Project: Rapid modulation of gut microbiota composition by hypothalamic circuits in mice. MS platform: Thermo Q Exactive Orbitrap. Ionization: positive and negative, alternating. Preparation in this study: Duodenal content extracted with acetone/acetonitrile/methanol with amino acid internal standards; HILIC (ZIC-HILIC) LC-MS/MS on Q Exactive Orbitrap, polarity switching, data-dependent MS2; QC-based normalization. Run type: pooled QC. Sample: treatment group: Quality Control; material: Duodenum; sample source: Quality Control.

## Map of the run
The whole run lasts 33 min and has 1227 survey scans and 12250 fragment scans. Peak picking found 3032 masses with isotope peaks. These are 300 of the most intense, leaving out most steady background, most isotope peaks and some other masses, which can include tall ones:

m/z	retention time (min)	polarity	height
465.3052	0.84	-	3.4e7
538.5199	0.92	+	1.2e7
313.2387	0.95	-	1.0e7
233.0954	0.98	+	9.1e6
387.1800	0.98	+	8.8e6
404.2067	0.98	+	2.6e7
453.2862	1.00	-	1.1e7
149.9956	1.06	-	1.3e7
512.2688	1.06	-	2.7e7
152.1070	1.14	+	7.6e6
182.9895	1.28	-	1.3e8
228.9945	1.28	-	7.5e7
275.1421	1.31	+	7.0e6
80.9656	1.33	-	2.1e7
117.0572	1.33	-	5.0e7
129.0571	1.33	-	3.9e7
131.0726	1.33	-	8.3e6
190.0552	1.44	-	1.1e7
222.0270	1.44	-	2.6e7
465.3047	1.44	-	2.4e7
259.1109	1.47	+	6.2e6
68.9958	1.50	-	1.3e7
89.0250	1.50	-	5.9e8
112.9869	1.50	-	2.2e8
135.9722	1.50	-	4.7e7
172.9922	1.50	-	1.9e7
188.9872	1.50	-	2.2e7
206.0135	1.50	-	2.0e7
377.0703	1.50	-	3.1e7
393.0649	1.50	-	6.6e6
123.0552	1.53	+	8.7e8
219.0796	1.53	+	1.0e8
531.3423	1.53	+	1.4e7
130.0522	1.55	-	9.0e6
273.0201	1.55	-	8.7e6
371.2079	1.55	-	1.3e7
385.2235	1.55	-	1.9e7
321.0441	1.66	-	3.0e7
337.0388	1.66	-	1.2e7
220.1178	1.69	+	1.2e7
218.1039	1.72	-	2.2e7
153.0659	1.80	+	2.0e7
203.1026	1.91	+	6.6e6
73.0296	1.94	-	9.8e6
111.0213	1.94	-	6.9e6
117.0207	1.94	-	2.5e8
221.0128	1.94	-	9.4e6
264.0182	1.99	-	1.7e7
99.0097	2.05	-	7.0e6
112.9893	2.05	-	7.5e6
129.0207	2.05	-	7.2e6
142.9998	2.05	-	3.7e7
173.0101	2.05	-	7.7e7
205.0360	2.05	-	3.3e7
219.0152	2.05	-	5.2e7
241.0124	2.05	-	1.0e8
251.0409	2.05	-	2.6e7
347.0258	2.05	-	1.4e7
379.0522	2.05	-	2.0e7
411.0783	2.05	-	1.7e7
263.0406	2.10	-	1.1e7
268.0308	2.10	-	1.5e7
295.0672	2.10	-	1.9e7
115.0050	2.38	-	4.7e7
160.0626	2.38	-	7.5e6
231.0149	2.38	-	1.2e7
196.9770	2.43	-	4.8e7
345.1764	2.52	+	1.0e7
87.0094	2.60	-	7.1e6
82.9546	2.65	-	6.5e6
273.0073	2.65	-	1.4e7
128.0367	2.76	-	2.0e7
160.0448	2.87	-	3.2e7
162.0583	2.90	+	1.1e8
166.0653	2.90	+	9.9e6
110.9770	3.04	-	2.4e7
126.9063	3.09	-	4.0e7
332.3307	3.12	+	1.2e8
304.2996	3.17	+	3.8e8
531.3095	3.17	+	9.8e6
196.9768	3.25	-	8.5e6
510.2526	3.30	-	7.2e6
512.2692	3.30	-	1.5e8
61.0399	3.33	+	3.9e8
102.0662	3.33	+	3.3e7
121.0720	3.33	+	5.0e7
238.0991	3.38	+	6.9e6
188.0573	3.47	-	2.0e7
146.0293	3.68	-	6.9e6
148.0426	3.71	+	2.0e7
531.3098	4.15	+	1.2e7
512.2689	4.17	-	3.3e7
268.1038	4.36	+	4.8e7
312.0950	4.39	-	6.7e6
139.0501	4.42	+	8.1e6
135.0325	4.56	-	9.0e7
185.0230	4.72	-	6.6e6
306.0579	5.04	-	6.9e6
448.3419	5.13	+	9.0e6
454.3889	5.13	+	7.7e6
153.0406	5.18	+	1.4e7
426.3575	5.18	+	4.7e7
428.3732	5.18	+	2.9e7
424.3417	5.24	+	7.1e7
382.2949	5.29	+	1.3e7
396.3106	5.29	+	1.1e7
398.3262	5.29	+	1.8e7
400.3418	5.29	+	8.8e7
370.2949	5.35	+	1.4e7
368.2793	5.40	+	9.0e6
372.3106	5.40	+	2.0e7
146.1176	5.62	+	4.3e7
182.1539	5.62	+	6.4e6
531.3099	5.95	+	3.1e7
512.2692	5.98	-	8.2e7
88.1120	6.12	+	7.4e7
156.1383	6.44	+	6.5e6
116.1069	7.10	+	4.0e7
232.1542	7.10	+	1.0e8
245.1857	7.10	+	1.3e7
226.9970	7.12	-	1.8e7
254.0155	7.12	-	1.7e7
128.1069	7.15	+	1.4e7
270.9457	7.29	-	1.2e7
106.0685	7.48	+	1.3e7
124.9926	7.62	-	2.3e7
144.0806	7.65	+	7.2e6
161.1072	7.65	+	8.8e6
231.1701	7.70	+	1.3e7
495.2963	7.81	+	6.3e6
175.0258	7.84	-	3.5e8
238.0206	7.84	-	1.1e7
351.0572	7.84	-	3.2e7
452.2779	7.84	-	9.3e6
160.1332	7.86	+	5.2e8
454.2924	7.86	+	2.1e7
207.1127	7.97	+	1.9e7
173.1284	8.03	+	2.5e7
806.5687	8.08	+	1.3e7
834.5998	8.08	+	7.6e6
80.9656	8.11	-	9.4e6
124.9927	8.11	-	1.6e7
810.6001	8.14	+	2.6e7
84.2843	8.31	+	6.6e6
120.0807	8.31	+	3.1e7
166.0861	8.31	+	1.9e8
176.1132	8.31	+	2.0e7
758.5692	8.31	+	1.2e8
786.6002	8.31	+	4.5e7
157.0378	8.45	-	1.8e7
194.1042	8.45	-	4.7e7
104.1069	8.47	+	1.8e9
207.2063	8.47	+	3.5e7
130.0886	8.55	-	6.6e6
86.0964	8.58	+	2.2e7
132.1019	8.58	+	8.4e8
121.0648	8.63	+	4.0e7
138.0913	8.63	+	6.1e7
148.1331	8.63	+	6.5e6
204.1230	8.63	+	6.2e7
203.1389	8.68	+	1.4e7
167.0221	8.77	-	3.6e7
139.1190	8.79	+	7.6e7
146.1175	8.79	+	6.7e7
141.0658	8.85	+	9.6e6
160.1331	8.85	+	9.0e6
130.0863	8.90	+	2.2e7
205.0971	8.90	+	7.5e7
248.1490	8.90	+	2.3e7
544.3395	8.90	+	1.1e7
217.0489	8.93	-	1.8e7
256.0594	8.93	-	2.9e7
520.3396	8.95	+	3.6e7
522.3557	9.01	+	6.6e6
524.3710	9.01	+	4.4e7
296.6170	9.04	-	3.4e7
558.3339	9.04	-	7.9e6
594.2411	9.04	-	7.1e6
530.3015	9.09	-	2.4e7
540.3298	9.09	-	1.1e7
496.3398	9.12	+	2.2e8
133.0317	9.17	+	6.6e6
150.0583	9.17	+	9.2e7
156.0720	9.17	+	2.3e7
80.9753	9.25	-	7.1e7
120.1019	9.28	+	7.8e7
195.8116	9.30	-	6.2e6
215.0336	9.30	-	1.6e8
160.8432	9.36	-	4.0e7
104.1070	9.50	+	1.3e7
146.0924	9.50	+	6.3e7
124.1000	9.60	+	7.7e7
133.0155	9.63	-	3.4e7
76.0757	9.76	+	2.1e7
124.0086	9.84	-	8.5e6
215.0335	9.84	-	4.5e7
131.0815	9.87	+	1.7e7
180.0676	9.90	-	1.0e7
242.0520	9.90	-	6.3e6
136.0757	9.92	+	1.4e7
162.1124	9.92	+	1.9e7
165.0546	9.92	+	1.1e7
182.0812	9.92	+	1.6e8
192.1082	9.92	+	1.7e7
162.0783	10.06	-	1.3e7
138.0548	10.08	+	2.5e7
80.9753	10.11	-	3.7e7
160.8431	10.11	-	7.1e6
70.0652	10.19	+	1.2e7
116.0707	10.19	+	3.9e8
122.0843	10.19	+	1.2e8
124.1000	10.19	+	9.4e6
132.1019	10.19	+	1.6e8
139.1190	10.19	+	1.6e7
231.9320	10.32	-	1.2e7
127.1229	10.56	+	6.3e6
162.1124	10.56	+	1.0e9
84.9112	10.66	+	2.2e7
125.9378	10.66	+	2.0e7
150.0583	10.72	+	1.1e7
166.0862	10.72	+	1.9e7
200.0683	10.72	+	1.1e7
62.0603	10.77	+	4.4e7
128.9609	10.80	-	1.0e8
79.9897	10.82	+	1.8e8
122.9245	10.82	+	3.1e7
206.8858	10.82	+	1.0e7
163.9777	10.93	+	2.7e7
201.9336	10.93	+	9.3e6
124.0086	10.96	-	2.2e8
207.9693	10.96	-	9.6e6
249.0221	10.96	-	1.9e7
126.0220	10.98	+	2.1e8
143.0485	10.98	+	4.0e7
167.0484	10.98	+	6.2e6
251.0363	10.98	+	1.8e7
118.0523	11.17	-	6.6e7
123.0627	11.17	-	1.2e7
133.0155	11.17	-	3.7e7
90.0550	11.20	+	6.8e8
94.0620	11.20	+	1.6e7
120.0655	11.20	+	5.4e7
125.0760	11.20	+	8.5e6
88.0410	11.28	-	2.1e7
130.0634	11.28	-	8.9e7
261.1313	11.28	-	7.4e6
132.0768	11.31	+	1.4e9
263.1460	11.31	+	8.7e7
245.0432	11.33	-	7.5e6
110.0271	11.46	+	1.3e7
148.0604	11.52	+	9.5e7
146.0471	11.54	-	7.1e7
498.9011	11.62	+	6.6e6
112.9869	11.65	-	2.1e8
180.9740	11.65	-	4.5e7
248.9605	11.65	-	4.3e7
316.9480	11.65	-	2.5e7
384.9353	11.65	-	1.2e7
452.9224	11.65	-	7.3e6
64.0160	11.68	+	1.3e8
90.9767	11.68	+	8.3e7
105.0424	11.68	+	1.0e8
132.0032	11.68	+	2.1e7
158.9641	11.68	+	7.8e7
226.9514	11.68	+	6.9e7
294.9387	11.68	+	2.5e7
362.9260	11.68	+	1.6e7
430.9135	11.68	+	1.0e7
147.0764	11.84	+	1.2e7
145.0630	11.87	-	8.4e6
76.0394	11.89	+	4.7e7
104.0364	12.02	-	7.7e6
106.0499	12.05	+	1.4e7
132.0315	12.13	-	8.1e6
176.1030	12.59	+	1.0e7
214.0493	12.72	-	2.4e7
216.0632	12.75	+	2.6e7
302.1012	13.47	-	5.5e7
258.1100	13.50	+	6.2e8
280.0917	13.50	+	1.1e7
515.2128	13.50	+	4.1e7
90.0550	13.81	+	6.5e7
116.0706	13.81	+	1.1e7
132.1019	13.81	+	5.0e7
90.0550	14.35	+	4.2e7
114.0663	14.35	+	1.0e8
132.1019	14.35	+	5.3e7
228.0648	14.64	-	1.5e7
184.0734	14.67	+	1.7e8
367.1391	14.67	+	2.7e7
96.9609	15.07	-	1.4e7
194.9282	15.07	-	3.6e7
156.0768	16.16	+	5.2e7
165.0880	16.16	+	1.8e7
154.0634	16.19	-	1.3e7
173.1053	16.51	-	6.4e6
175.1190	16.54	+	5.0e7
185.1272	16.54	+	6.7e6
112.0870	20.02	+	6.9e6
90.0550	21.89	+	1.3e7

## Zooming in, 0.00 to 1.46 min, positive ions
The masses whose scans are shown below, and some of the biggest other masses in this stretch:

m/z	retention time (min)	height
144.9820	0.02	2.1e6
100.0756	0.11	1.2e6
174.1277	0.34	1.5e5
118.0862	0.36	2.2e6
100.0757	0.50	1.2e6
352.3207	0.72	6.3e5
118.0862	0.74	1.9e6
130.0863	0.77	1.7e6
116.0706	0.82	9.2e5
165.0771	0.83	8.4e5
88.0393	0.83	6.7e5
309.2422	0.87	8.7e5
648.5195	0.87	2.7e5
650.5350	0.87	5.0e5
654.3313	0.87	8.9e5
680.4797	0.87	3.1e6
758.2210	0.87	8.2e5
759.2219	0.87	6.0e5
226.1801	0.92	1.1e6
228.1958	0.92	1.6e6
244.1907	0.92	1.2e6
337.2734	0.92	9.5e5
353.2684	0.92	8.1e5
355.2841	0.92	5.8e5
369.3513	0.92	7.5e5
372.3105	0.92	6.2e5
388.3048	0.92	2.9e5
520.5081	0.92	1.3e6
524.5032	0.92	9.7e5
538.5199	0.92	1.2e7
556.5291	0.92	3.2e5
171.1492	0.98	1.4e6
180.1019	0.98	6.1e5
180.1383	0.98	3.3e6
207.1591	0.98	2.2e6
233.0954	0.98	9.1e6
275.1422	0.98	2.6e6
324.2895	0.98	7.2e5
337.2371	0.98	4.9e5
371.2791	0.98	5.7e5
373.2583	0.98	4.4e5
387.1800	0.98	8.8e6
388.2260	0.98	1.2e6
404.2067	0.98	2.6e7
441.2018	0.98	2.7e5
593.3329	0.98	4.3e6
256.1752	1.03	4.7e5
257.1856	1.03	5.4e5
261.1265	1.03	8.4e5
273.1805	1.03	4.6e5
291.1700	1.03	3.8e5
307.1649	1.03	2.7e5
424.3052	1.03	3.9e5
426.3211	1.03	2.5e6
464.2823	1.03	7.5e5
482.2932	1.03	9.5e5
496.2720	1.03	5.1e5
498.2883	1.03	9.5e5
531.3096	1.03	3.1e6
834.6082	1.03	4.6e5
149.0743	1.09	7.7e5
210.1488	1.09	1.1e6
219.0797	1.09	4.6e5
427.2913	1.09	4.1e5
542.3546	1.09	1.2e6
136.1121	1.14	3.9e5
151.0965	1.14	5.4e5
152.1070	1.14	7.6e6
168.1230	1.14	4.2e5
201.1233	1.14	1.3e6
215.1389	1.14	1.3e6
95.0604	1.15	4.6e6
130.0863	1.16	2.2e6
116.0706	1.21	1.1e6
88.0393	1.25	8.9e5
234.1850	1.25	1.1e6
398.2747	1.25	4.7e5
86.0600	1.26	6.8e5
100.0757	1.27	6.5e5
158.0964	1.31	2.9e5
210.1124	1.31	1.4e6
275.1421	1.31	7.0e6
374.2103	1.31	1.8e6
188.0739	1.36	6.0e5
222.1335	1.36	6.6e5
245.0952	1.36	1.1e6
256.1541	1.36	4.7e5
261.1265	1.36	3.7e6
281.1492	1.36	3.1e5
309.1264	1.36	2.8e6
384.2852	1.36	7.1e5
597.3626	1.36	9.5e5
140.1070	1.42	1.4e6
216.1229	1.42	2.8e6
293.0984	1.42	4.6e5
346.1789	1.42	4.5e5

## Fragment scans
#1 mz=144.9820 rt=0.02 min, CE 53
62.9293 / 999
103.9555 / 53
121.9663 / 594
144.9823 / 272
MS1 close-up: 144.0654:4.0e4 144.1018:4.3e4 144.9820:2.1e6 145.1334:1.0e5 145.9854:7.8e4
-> Reads as inorganic or metal-containing ion. Confidence 0.80.

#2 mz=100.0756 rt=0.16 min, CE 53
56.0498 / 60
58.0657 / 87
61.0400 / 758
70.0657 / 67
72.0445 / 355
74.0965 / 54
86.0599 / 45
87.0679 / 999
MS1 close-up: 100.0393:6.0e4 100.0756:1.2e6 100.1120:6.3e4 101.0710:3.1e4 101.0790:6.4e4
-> Ion formula C5H10NO+; adduct and structure open. Confidence 0.90.
Fragment ions:
  86.0599: C4H8NO+ (CH2 lost)
  72.0445: C3H6NO+ (C2H4 lost)
  70.0657: C4H8N+ (CH2O lost)
  58.0657: C3H8N+ (C2H2O lost)
  56.0498: C3H6N+ (C2H4O lost)

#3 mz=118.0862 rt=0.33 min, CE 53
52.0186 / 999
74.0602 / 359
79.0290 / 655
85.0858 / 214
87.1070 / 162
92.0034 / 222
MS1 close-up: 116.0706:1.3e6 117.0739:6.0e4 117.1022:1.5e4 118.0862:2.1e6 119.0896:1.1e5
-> Ion formula C5H12NO2+; adduct and structure open. Confidence 0.99.
Fragment ions:
  74.0602: C3H8NO+ (C2H4O lost)
  52.0186: C3H2N+

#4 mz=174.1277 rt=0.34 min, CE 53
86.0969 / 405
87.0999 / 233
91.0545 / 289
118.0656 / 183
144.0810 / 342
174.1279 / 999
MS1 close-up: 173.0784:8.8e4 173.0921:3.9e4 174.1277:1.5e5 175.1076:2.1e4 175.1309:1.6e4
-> Ion formula C12H16N+; adduct and structure open. Confidence 0.98.
Fragment ions:
  174.1279: precursor
  144.0810: C10H10N+ (C2H6 lost)
  118.0656: C8H8N+ (C4H8 lost)
  91.0545: C7H7+ (C5H9N lost)
  86.0969: C5H12N+ (C7H4 lost)

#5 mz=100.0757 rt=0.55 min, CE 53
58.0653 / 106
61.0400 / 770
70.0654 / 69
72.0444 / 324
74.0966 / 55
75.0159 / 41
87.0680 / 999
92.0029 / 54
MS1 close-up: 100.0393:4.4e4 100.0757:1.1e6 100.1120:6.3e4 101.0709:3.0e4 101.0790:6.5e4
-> Ion formula C5H10NO+; adduct and structure open. Confidence 0.90.
Fragment ions:
  72.0444: C3H6NO+ (C2H4 lost)
  70.0654: C4H8N+ (CH2O lost)
  58.0653: C3H8N+ (C2H2O lost)

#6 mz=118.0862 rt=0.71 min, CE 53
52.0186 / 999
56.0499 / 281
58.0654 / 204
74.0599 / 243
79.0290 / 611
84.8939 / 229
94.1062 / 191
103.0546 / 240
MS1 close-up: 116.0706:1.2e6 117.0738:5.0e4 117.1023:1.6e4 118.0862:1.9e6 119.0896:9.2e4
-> Ion formula C5H12NO2+; adduct and structure open. Confidence 0.99.
Fragment ions:
  74.0599: C3H8NO+ (C2H4O lost)
  58.0654: C3H8N+ (C2H4O2 lost)
  56.0499: C3H6N+ (C2H6O2 lost)
  52.0186: C3H2N+

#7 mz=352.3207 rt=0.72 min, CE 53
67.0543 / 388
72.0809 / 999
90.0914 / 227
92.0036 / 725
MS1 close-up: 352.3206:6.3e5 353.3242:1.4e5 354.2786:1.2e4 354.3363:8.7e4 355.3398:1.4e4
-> Likely formula C22H41NO2 ([M+H]+, ion C22H42NO2+). Confidence 0.92.
Structure candidates for C22H41NO2 [M+H]+, most likely first:
  2-(dimethylamino)ethyl (9Z,12Z)-octadeca-9,12-dienoate, CCCCCC=CCC=CCCCCCCCC(=O)OCCN(C)C: 11%
  something else: 89%
Fragment ions:
  90.0914: C4H12NO+
  72.0809: C4H10N+
  67.0543: C5H7+

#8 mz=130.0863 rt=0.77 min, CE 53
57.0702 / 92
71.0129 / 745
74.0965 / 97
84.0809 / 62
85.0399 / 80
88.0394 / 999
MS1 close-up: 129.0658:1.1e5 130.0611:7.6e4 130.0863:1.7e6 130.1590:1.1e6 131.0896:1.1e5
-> Likely formula C6H11NO2 ([M+H]+, ion C6H12NO2+). Confidence 0.95.
Structure candidates for C6H11NO2 [M+H]+, most likely first:
  CC(C)NC(=O)C=CO (in silico): 9%
  3-propoxyprop-2-enamide, CCCOC=CC(N)=O: 3%
  3-hydroxy-N-propylprop-2-enamide, CCCNC(=O)C=CO: 3%
  something else: 85%
Fragment ions:
  88.0394: C3H6NO2+ (C3H6 lost)
  84.0809: C5H10N+ (CH2O2 lost)
  74.0965: C4H12N+ (C2O2 lost)
  71.0129: C3H3O2+ (C3H9N lost)
  57.0702: C4H9+ (C2H3NO2 lost)

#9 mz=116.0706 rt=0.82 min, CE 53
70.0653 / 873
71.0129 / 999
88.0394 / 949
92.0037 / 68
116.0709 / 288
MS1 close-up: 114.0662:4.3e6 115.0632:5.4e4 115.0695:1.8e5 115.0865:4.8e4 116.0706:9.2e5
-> Likely formula C5H9NO2 ([M+H]+, ion C5H10NO2+). Confidence 0.97.
Fragment ions:
  116.0709: precursor
  88.0394: C3H6NO2+ (C2H4 lost)
  71.0129: C3H3O2+ (C2H7N lost)
  70.0653: C4H8N+ (CH2O2 lost)

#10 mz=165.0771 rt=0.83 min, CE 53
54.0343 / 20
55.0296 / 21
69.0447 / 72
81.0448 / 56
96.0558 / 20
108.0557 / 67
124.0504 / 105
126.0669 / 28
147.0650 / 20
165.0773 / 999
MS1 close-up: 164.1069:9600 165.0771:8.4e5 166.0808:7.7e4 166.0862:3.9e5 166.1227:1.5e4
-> Ion formula C7H9N4O+; adduct and structure open. Confidence 1.00. Likely class: Imidazopyrimidines.
Fragment ions:
  165.0773: precursor
  126.0669: C5H8N3O+ (C2HN lost)
  124.0504: C5H6N3O+ (C2H3N lost)
  108.0557: C5H6N3+ (C2H3NO lost)
  96.0558: C4H6N3+ (C3H3NO lost)
  81.0448: C4H5N2+ (C3H4N2O lost)
  69.0447: C3H5N2+ (C4H4N2O lost)
  55.0296: C2H3N2+
  54.0343: C3H4N+

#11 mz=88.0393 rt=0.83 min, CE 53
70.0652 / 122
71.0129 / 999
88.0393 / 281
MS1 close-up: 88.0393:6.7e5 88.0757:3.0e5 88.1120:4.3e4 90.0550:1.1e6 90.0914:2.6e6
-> Ion formula C3H6NO2+; adduct and structure open. Confidence 1.00.
Fragment ions:
  88.0393: precursor
  71.0129: C3H3O2+ (NH3 lost)

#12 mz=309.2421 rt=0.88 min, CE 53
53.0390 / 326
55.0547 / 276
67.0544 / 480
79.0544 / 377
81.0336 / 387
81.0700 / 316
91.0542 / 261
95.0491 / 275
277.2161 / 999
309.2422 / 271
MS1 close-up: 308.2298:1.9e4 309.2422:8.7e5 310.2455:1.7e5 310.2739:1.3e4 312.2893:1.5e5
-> Ion formula C19H33O3+; adduct and structure open. Confidence 1.00. Likely class: Fatty Acyls.
Fragment ions:
  309.2422: precursor
  277.2161: C18H29O2+ (CH4O lost)
  95.0491: C6H7O+
  91.0542: C7H7+
  81.0700: C6H9+
  81.0336: C5H5O+
  79.0544: C6H7+
  67.0544: C5H7+
  55.0547: C4H7+
  53.0390: C4H5+

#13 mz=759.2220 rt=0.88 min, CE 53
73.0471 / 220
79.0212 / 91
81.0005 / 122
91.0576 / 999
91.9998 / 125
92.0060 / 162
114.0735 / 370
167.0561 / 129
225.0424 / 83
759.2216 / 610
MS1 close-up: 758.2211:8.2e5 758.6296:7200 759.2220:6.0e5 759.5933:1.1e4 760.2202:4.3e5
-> By mass alone: 167.0561 C6H7N4O2+.

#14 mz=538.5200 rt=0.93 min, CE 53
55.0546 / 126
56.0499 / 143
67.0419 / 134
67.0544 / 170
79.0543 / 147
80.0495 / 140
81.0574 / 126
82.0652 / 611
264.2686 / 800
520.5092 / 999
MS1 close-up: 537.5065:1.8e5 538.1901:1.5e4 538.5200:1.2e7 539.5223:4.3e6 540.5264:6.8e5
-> Level 3: Cer 18:1;O2/16:0 | C34H67NO3 | [M+H]+. Double-bond positions are not determined.
Fragment ions:
  520.5092: C34H66NO2+ (H2O lost)
  264.2686: C18H34N+
  82.0652: C5H8N+
  80.0495: C5H6N+
  79.0543: C6H7+
  67.0544: C5H7+
  56.0499: C3H6N+
  55.0546: C4H7+

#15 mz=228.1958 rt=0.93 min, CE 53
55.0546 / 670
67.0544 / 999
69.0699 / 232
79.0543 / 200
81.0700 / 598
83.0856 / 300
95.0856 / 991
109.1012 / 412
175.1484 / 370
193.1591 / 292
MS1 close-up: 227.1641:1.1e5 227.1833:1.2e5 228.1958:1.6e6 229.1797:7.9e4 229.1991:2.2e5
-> Ion formula C13H26NO2+; adduct and structure open. Confidence 1.00.
Fragment ions:
  193.1591: C13H21O+ (H2O + NH3 lost)
  175.1484: C13H19+ (2 H2O + NH3 lost)
  109.1012: C8H13+
  95.0856: C7H11+
  83.0856: C6H11+
  81.0700: C6H9+
  79.0543: C6H7+
  69.0699: C5H9+
  67.0544: C5H7+
  55.0546: C4H7+

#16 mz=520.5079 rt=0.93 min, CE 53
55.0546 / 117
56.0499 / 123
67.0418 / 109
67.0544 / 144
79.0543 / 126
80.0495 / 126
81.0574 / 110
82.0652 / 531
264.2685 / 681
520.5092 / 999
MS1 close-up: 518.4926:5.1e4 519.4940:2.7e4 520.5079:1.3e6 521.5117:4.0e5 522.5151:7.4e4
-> Appears at about the same time as scan 14, and the two masses fit one molecule, C34H67NO3, as [M+H]+ there and [M+H-H2O]+ here. The ion is then C34H66NO2+.
Fragment ions:
  520.5092: precursor
  264.2685: C18H34N+
  82.0652: C5H8N+
  80.0495: C5H6N+
  79.0543: C6H7+
  67.0544: C5H7+
  56.0499: C3H6N+
  55.0546: C4H7+

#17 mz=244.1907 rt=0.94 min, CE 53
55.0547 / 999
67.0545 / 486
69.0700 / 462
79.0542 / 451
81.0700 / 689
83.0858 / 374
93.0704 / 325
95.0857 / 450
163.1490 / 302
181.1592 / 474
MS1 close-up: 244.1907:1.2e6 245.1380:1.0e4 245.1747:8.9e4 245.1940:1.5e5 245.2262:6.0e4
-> Likely formula C13H25NO3 ([M+H]+, ion C13H26NO3+). Confidence 0.88.
Fragment ions:
  181.1592: C12H21O+ (CH5NO2 lost)
  163.1490: C12H19+
  95.0857: C7H11+
  93.0704: C7H9+
  83.0858: C6H11+
  81.0700: C6H9+
  79.0542: C6H7+
  69.0700: C5H9+
  67.0545: C5H7+
  55.0547: C4H7+

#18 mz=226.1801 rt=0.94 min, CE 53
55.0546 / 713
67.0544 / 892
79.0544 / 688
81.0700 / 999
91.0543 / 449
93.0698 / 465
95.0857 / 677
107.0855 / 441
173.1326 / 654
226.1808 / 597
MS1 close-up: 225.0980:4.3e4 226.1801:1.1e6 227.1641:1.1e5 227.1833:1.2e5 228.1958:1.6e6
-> Elutes with scan 17, and the two masses fit one molecule, C13H25NO3, as [M+H]+ there and [M+H-H2O]+ here. The ion is then C13H24NO2+.
Fragment ions:
  226.1808: precursor
  173.1326: C13H17+ (2 H2O + NH3 lost)
  107.0855: C8H11+
  95.0857: C7H11+
  93.0698: C7H9+
  91.0543: C7H7+
  81.0700: C6H9+
  79.0544: C6H7+
  67.0544: C5H7+
  55.0546: C4H7+

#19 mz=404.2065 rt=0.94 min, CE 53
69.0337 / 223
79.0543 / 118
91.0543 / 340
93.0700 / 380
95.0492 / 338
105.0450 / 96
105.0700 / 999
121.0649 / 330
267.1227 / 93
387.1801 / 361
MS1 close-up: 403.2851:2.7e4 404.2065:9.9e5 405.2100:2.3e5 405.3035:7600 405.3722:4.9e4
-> Likely formula C22H26O6 ([M+NH4]+, ion C22H30NO6+). Confidence 0.94.
Structure candidates for C22H26O6 [M+NH4]+, most likely first:
  Cc1ccc(C2OC3COC(c4ccc(C)cc4)OC3C(C(O)CO)O2)cc1: 47%
  Cc1cccc(C2OC3COC(c4cccc(C)c4)OC3C(C(O)CO)O2)c1: 6%
  Cc1ccccc1C1OC2COC(c3ccccc3C)OC2C(C(O)CO)O1: 5%
  Cc1ccc(C2OCC(C3OC(c4ccc(C)cc4)OC3C(O)CO)O2)cc1: 4%
  something else: 38%
Fragment ions:
  387.1801: C22H27O6+ (NH3 lost)
  267.1227: C14H19O5+
  121.0649: C8H9O+
  105.0700: C8H9+
  95.0492: C6H7O+
  93.0700: C7H9+
  91.0543: C7H7+
  79.0543: C6H7+
  69.0337: C4H5O+

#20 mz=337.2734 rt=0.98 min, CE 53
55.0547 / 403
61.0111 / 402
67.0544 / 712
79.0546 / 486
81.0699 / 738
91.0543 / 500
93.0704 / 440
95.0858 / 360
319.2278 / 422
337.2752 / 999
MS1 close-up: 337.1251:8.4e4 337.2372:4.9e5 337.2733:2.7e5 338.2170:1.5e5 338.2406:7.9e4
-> Ion formula C21H37O3+; adduct and structure open. Confidence 0.92.
Fragment ions:
  337.2752: precursor
  95.0858: C7H11+
  93.0704: C7H9+
  91.0543: C7H7+
  81.0699: C6H9+
  79.0546: C6H7+
  67.0544: C5H7+
  55.0547: C4H7+

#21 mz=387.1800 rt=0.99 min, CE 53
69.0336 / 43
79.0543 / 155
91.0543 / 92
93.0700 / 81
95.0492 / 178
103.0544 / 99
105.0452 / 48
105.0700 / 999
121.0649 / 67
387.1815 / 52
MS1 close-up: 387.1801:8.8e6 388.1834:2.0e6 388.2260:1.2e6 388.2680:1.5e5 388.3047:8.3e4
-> Elutes with scan 19, and the two masses fit one molecule, C22H26O6, as [M+NH4]+ there and [M+H]+ here. That would make the ion C22H27O6+.
Fragment ions:
  387.1815: precursor
  121.0649: C8H9O+
  105.0700: C8H9+
  103.0544: C8H7+
  95.0492: C6H7O+
  93.0700: C7H9+
  91.0543: C7H7+
  79.0543: C6H7+
  69.0336: C4H5O+

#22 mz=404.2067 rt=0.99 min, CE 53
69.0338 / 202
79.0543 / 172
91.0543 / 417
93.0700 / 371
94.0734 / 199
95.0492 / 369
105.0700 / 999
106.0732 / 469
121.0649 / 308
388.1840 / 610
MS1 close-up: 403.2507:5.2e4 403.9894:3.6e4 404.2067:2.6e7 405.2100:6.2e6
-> Likely formula C22H26O6 ([M+NH4]+, ion C22H30NO6+). Confidence 0.92.
Structure candidates for C22H26O6 [M+NH4]+, most likely first:
  Cc1ccc(C2OC3COC(c4ccc(C)cc4)OC3C(C(O)CO)O2)cc1: 32%
  CC1(c2ccccc2)OC2COC(C)(c3ccccc3)OC2C(C(O)CO)O1: 6%
  Cc1ccccc1C1OC2COC(c3ccccc3C)OC2C(C(O)CO)O1: 5%
  Cc1ccc(C2OCC(C(O)C(O)C3COC(c4ccc(C)cc4)O3)O2)cc1: 4%
  Cc1ccc(C2OCC(C3OC(c4ccc(C)cc4)OC3C(O)CO)O2)cc1: 4%
  something else: 49%
Fragment ions:
  121.0649: C8H9O+
  105.0700: C8H9+
  95.0492: C6H7O+
  93.0700: C7H9+
  91.0543: C7H7+
  79.0543: C6H7+
  69.0338: C4H5O+

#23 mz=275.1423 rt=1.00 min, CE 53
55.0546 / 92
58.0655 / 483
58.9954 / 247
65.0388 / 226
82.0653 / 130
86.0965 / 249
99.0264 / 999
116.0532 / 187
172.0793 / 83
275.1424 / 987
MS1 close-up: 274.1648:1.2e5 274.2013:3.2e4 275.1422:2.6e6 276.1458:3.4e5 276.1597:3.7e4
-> Likely formula C12H22N2O3S ([M+H]+, ion C12H23N2O3S+). Confidence 0.87. Likely class: Carboxylic acids and derivatives.
Structure candidates for C12H22N2O3S [M+H]+, most likely first:
  CCC(C)C(NC(=O)C1CSC(C)(C)N1)C(=O)O (in silico): 12%
  CC(C)CC(NC(=O)C1CSC(C)(C)N1)C(=O)O (in silico): 6%
  something else: 82%
Fragment ions:
  275.1424: precursor
  172.0793: C8H14NOS+
  116.0532: C5H10NS+
  99.0264: C5H7S+
  86.0965: C5H12N+
  82.0653: C5H8N+
  65.0388: C5H5+
  58.9954: C2H3S+
  58.0655: C3H8N+
  55.0546: C4H7+

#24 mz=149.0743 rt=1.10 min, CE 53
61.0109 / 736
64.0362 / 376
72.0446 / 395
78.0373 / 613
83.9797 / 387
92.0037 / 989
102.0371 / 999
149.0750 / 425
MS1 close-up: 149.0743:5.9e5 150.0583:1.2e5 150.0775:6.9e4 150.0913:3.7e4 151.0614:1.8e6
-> Ion formula C5H13N2OS+; adduct and structure open. Confidence 1.00. Likely class: Carboxylic acids and derivatives.
Fragment ions:
  149.0750: precursor
  102.0371: C4H8NS+ (CH5NO lost)
  78.0373: C2H8NS+ (C3H5NO lost)
  72.0446: C3H6NO+ (C2H7NS lost)
  61.0109: C2H5S+ (C3H8N2O lost)

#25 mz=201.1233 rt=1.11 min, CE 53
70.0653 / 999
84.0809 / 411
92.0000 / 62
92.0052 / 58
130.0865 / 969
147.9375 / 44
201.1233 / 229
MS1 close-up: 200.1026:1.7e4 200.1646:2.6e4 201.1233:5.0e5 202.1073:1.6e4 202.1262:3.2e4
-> Likely formula C9H16N2O3 ([M+H]+, ion C9H17N2O3+). Confidence 0.91. Likely class: Carboxylic acids and derivatives.
Fragment ions:
  201.1233: precursor
  130.0865: C6H12NO2+ (C3H5NO lost)
  84.0809: C5H10N+
  70.0653: C4H8N+

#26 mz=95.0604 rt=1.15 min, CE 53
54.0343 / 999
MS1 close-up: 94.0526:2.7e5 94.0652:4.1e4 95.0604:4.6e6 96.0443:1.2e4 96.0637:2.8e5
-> Ion formula C5H7N2+; adduct and structure open. Confidence 1.00.
Fragment ions:
  54.0343: C3H4N+ (C2H3N lost)

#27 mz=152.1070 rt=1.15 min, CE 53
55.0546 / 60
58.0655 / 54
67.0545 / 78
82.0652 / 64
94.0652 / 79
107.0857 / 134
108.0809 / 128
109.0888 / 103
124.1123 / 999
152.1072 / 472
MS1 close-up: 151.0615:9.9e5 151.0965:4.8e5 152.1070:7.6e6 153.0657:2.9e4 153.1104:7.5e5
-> Ion formula C9H14NO+; adduct and structure open. Confidence 0.99.
Fragment ions:
  152.1072: precursor
  124.1123: C8H14N+ (CO lost)
  108.0809: C7H10N+ (C2H4O lost)
  107.0857: C8H11+ (CH3NO lost)
  94.0652: C6H8N+ (C3H6O lost)
  82.0652: C5H8N+ (C4H6O lost)
  67.0545: C5H7+ (C4H7NO lost)
  58.0655: C3H8N+ (C6H6O lost)
  55.0546: C4H7+ (C5H7NO lost)

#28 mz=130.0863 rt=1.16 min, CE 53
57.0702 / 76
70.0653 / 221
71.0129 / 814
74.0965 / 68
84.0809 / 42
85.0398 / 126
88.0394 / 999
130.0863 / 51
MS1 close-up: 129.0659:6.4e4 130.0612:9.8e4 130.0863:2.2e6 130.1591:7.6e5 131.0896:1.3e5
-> Ion formula C6H12NO2+; adduct and structure open. Confidence 1.00.
Fragment ions:
  130.0863: precursor
  88.0394: C3H6NO2+ (C3H6 lost)
  84.0809: C5H10N+ (CH2O2 lost)
  74.0965: C4H12N+ (C2O2 lost)
  71.0129: C3H3O2+ (C3H9N lost)
  70.0653: C4H8N+ (C2H4O2 lost)
  57.0702: C4H9+ (C2H3NO2 lost)

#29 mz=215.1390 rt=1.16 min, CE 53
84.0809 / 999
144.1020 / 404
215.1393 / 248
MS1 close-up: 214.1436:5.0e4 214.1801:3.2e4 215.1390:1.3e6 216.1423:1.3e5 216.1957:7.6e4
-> Ion formula C10H19N2O3+; adduct and structure open. Confidence 0.98.
Fragment ions:
  215.1393: precursor
  144.1020: C7H14NO2+ (C3H5NO lost)
  84.0809: C5H10N+

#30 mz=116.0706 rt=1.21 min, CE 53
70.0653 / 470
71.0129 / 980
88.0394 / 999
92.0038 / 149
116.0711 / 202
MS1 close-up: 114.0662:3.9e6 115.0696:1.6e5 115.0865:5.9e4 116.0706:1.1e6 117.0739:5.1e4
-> Likely formula C5H9NO2 ([M+H]+, ion C5H10NO2+). Confidence 0.97.
Fragment ions:
  116.0711: precursor
  88.0394: C3H6NO2+ (C2H4 lost)
  71.0129: C3H3O2+ (C2H7N lost)
  70.0653: C4H8N+ (CH2O2 lost)

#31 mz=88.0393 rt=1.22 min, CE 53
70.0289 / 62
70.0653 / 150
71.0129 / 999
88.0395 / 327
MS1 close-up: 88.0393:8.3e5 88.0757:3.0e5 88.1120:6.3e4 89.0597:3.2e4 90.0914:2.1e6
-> Ion formula C3H6NO2+; adduct and structure open. Confidence 1.00.
Fragment ions:
  88.0395: precursor
  71.0129: C3H3O2+ (NH3 lost)
  70.0289: C3H4NO+ (H2O lost)

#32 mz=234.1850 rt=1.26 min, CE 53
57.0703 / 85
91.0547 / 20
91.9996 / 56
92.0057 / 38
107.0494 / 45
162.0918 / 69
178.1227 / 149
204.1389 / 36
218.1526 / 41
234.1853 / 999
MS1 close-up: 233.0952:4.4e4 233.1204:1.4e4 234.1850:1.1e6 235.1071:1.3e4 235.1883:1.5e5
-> Likely formula C15H23NO ([M+H]+, ion C15H24NO+). Confidence 0.94.
Structure candidates for C15H23NO [M+H]+, most likely first:
  2,6-ditert-butyl-4-methanimidoylphenol, CC(C)(C)c1cc(C=N)cc(C(C)(C)C)c1O: 50%
  something else: 50%
Fragment ions:
  234.1853: precursor
  204.1389: C13H18NO+ (C2H6 lost)
  178.1227: C11H16NO+ (C4H8 lost)
  162.0918: C10H12NO+ (C5H12 lost)
  107.0494: C7H7O+
  91.0547: C7H7+
  57.0703: C4H9+

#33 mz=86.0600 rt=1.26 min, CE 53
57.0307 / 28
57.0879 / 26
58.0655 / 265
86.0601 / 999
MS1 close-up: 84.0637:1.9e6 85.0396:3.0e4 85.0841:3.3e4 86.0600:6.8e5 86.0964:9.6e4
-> Ion formula C4H8NO+; adduct and structure open. Confidence 0.93.
Structure candidates for C4H7NO [M+H]+, most likely first:
  1,3-dimethylaziridin-2-one, CC1C(=O)N1C: 20%
  3-ethylaziridin-2-one, CCC1NC1=O: 5%
  3,3-dimethylaziridin-2-one, CC1(C)NC1=O: 3%
  something else: 72%
Fragment ions:
  86.0601: precursor
  58.0655: C3H8N+ (CO lost)

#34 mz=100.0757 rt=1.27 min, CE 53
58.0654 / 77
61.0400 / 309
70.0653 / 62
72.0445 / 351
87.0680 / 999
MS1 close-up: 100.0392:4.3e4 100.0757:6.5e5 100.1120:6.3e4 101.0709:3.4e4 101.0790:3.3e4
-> Ion formula C5H10NO+; adduct and structure open. Confidence 0.90.
Fragment ions:
  72.0445: C3H6NO+ (C2H4 lost)
  70.0653: C4H8N+ (CH2O lost)
  58.0654: C3H8N+ (C2H2O lost)

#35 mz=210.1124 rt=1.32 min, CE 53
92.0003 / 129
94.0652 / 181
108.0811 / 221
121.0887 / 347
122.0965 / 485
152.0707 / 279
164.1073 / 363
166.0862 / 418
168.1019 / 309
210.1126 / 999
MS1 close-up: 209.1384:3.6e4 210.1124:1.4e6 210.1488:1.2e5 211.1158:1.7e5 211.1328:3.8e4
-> Likely formula C11H15NO3 ([M+H]+, ion C11H16NO3+). Confidence 0.76. Likely class: Carboxylic acids and derivatives.
Fragment ions:
  210.1126: precursor
  168.1019: C9H14NO2+ (C2H2O lost)
  166.0862: C9H12NO2+ (C2H4O lost)
  164.1073: C10H14NO+ (CH2O2 lost)
  152.0707: C8H10NO2+ (C3H6O lost)
  122.0965: C8H12N+ (C3H4O3 lost)
  121.0887: C8H11N+•
  108.0811: C7H10N+
  94.0652: C6H8N+

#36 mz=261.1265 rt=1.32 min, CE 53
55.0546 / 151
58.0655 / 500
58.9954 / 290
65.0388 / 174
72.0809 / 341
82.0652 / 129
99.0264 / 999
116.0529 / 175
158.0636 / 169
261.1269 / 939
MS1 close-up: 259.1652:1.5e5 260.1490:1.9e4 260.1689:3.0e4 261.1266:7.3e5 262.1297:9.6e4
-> Likely formula C11H20N2O3S ([M+H]+, ion C11H21N2O3S+). Confidence 0.86. Likely class: Carboxylic acids and derivatives.
Structure candidates for C11H20N2O3S [M+H]+, most likely first:
  CC(C)C(NC(=O)C1CSC(C)(C)N1)C(=O)O (in silico): 19%
  something else: 81%
Fragment ions:
  261.1269: precursor
  158.0636: C7H12NOS+
  116.0529: C5H10NS+
  99.0264: C5H7S+
  82.0652: C5H8N+
  72.0809: C4H10N+
  65.0388: C5H5+
  58.9954: C2H3S+
  58.0655: C3H8N+
  55.0546: C4H7+

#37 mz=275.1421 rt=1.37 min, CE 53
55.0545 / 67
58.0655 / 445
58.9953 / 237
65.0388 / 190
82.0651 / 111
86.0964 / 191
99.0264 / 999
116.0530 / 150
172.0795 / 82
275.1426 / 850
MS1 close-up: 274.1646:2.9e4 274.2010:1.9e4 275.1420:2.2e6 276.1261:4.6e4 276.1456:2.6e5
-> Likely formula C12H22N2O3S ([M+H]+, ion C12H23N2O3S+). Confidence 0.87. Likely class: Carboxylic acids and derivatives.
Structure candidates for C12H22N2O3S [M+H]+, most likely first:
  CCC(C)C(NC(=O)C1CSC(C)(C)N1)C(=O)O (in silico): 12%
  CC(C)CC(NC(=O)C1CSC(C)(C)N1)C(=O)O (in silico): 6%
  something else: 82%
Fragment ions:
  275.1426: precursor
  172.0795: C8H14NOS+
  116.0530: C5H10NS+
  99.0264: C5H7S+
  86.0964: C5H12N+
  82.0651: C5H8N+
  65.0388: C5H5+
  58.9953: C2H3S+
  58.0655: C3H8N+
  55.0545: C4H7+

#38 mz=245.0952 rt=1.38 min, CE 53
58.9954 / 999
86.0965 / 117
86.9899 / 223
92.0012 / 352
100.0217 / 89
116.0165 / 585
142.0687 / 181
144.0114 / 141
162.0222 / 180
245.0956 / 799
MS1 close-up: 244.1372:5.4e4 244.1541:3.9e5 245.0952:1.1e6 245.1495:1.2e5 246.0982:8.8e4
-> Ion formula probably C10H17N2O3S+. Confidence 0.59.
Structure candidates for C10H16N2O3S [M+H]+, most likely first:
  CCC(C)C1=NC(C(=O)NCC(=O)O)CS1 (in silico): 11%
  something else: 89%
Fragment ions:
  245.0956: precursor
  162.0222: C5H8NO3S+ (C5H9N lost)
  144.0114: C5H6NO2S+
  142.0687: C7H12NS+
  116.0165: C4H6NOS+
  100.0217: C4H6NS+
  92.0012: C4N2O+•
  86.9899: C3H3OS+
  86.0965: C5H12N+
  58.9954: C2H3S+

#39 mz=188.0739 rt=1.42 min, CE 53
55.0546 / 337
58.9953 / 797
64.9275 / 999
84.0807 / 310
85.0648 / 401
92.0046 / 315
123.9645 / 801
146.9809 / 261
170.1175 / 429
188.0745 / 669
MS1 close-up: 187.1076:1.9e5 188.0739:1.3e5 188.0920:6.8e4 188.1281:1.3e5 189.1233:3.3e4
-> Ion formula probably C8H14NO2S+. This ion alone may not settle the call. Some main peaks are unassigned, so the spectrum may be mixed. The spectrum may be mixed.

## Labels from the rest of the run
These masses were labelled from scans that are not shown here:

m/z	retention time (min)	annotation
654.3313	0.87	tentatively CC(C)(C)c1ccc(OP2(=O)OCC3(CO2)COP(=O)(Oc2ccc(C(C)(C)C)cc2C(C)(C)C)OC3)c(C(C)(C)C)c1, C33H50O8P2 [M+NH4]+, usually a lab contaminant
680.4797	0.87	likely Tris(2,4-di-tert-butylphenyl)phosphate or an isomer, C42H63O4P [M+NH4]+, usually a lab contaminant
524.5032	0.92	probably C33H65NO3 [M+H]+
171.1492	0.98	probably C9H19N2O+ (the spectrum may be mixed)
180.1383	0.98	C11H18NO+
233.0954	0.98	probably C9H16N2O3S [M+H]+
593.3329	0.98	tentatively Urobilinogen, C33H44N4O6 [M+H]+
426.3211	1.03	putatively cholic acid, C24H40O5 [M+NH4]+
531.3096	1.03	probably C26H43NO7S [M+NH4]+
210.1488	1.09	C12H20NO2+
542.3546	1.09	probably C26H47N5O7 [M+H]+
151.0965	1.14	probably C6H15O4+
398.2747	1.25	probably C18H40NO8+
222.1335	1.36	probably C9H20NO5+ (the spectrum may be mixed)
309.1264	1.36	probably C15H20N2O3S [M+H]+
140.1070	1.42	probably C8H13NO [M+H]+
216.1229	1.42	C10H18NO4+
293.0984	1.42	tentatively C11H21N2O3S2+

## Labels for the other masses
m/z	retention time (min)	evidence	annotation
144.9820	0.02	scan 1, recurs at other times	probably an inorganic or metal-containing ion (perhaps background, or a peak's tail)
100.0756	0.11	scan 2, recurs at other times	C5H10NO+ (perhaps background, or a peak's tail)
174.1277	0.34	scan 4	C12H16N+
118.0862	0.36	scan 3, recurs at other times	C5H12NO2+ (perhaps background, or a peak's tail)
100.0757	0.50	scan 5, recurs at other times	C5H10NO+ (perhaps background, or a peak's tail)
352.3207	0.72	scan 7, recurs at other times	probably C22H41NO2 [M+H]+ (perhaps background, or a peak's tail)
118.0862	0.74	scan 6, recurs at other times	C5H12NO2+ (perhaps background, or a peak's tail)
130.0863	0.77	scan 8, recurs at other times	probably C6H11NO2 [M+H]+ (perhaps background, or a peak's tail)
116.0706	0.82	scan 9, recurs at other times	probably C5H9NO2 [M+H]+ (perhaps background, or a peak's tail)
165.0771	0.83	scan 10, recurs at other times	C7H9N4O+ (perhaps background, or a peak's tail)
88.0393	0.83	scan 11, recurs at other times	C3H6NO2+ (perhaps background, or a peak's tail)
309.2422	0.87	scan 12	C19H33O3+
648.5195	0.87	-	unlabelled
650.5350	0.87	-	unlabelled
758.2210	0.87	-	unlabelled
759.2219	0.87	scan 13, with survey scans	probably an isotope peak of 758.2210
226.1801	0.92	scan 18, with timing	probably [M+H-H2O]+ of the molecule that gives 244.1907 (C13H25NO3)
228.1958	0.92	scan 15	C13H26NO2+
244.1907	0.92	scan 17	probably C13H25NO3 [M+H]+
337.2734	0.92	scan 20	C21H37O3+
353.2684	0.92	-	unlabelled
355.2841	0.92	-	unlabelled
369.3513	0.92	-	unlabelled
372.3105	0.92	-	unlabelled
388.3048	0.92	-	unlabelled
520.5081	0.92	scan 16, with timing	probably [M+H-H2O]+ of the molecule that gives 538.5199 (Cer 18:1;O2/16:0)
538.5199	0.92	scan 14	Cer 18:1;O2/16:0, C34H67NO3 [M+H]+
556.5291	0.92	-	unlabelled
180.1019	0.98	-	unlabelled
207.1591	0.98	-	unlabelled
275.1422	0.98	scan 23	probably C12H22N2O3S [M+H]+
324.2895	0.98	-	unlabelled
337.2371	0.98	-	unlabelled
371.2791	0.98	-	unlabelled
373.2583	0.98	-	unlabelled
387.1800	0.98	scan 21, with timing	probably [M+H]+ of the molecule that gives 404.2067 (C22H26O6)
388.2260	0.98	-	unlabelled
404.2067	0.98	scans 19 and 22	probably C22H26O6 [M+NH4]+
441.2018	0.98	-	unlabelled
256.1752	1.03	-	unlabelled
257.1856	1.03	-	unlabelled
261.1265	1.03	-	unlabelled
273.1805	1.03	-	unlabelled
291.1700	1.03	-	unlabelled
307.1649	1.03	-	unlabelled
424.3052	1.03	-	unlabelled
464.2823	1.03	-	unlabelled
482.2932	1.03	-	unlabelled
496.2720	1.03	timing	probably [M+H-H2O]+ of the molecule that gives 531.3096 (C26H43NO7S)
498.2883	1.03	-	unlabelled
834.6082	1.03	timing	probably [2M+NH4]+ of the molecule that gives 426.3211 (putatively cholic acid)
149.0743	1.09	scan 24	C5H13N2OS+
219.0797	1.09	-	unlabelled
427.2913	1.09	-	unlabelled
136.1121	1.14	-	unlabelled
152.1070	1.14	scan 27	C9H14NO+
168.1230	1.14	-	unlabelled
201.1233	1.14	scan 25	probably C9H16N2O3 [M+H]+
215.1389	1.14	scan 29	C10H19N2O3+
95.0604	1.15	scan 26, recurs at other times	C5H7N2+ (perhaps background, or a peak's tail)
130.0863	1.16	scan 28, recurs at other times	C6H12NO2+ (perhaps background, or a peak's tail)
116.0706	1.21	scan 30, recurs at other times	probably C5H9NO2 [M+H]+ (perhaps background, or a peak's tail)
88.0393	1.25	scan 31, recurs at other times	C3H6NO2+ (perhaps background, or a peak's tail)
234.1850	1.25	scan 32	probably C15H23NO [M+H]+
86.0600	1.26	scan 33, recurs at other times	C4H8NO+ (perhaps background, or a peak's tail)
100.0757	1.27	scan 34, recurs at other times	C5H10NO+ (perhaps background, or a peak's tail)
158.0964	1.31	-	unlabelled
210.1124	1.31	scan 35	probably C11H15NO3 [M+H]+
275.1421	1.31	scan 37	probably C12H22N2O3S [M+H]+
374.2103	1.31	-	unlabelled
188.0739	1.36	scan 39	tentatively C8H14NO2S+ (the spectrum may be mixed)
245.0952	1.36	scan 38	tentatively C10H17N2O3S+
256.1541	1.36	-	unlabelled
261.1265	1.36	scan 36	probably C11H20N2O3S [M+H]+
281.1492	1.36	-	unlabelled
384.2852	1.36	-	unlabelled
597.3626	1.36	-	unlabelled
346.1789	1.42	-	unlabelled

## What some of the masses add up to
- At 0.92 min, 2 masses probably come from one molecule, Cer 18:1;O2/16:0 (C34H67NO3): 538.5199 [M+H]+ and 520.5081 [M+H-H2O]+.
- At 0.92 min, 2 masses probably come from one molecule, C13H25NO3: 244.1907 [M+H]+ and 226.1801 [M+H-H2O]+.
- At 0.98 min, 2 masses probably come from one molecule, C22H26O6: 404.2067 [M+NH4]+ and 387.1800 [M+H]+.
- At 1.03 min, 2 masses probably come from one molecule, putatively cholic acid (C24H40O5): 426.3211 [M+NH4]+ and 834.6082 [2M+NH4]+.
- At 1.03 min, 2 masses probably come from one molecule, C26H43NO7S: 531.3096 [M+NH4]+ and 496.2720 [M+H-H2O]+.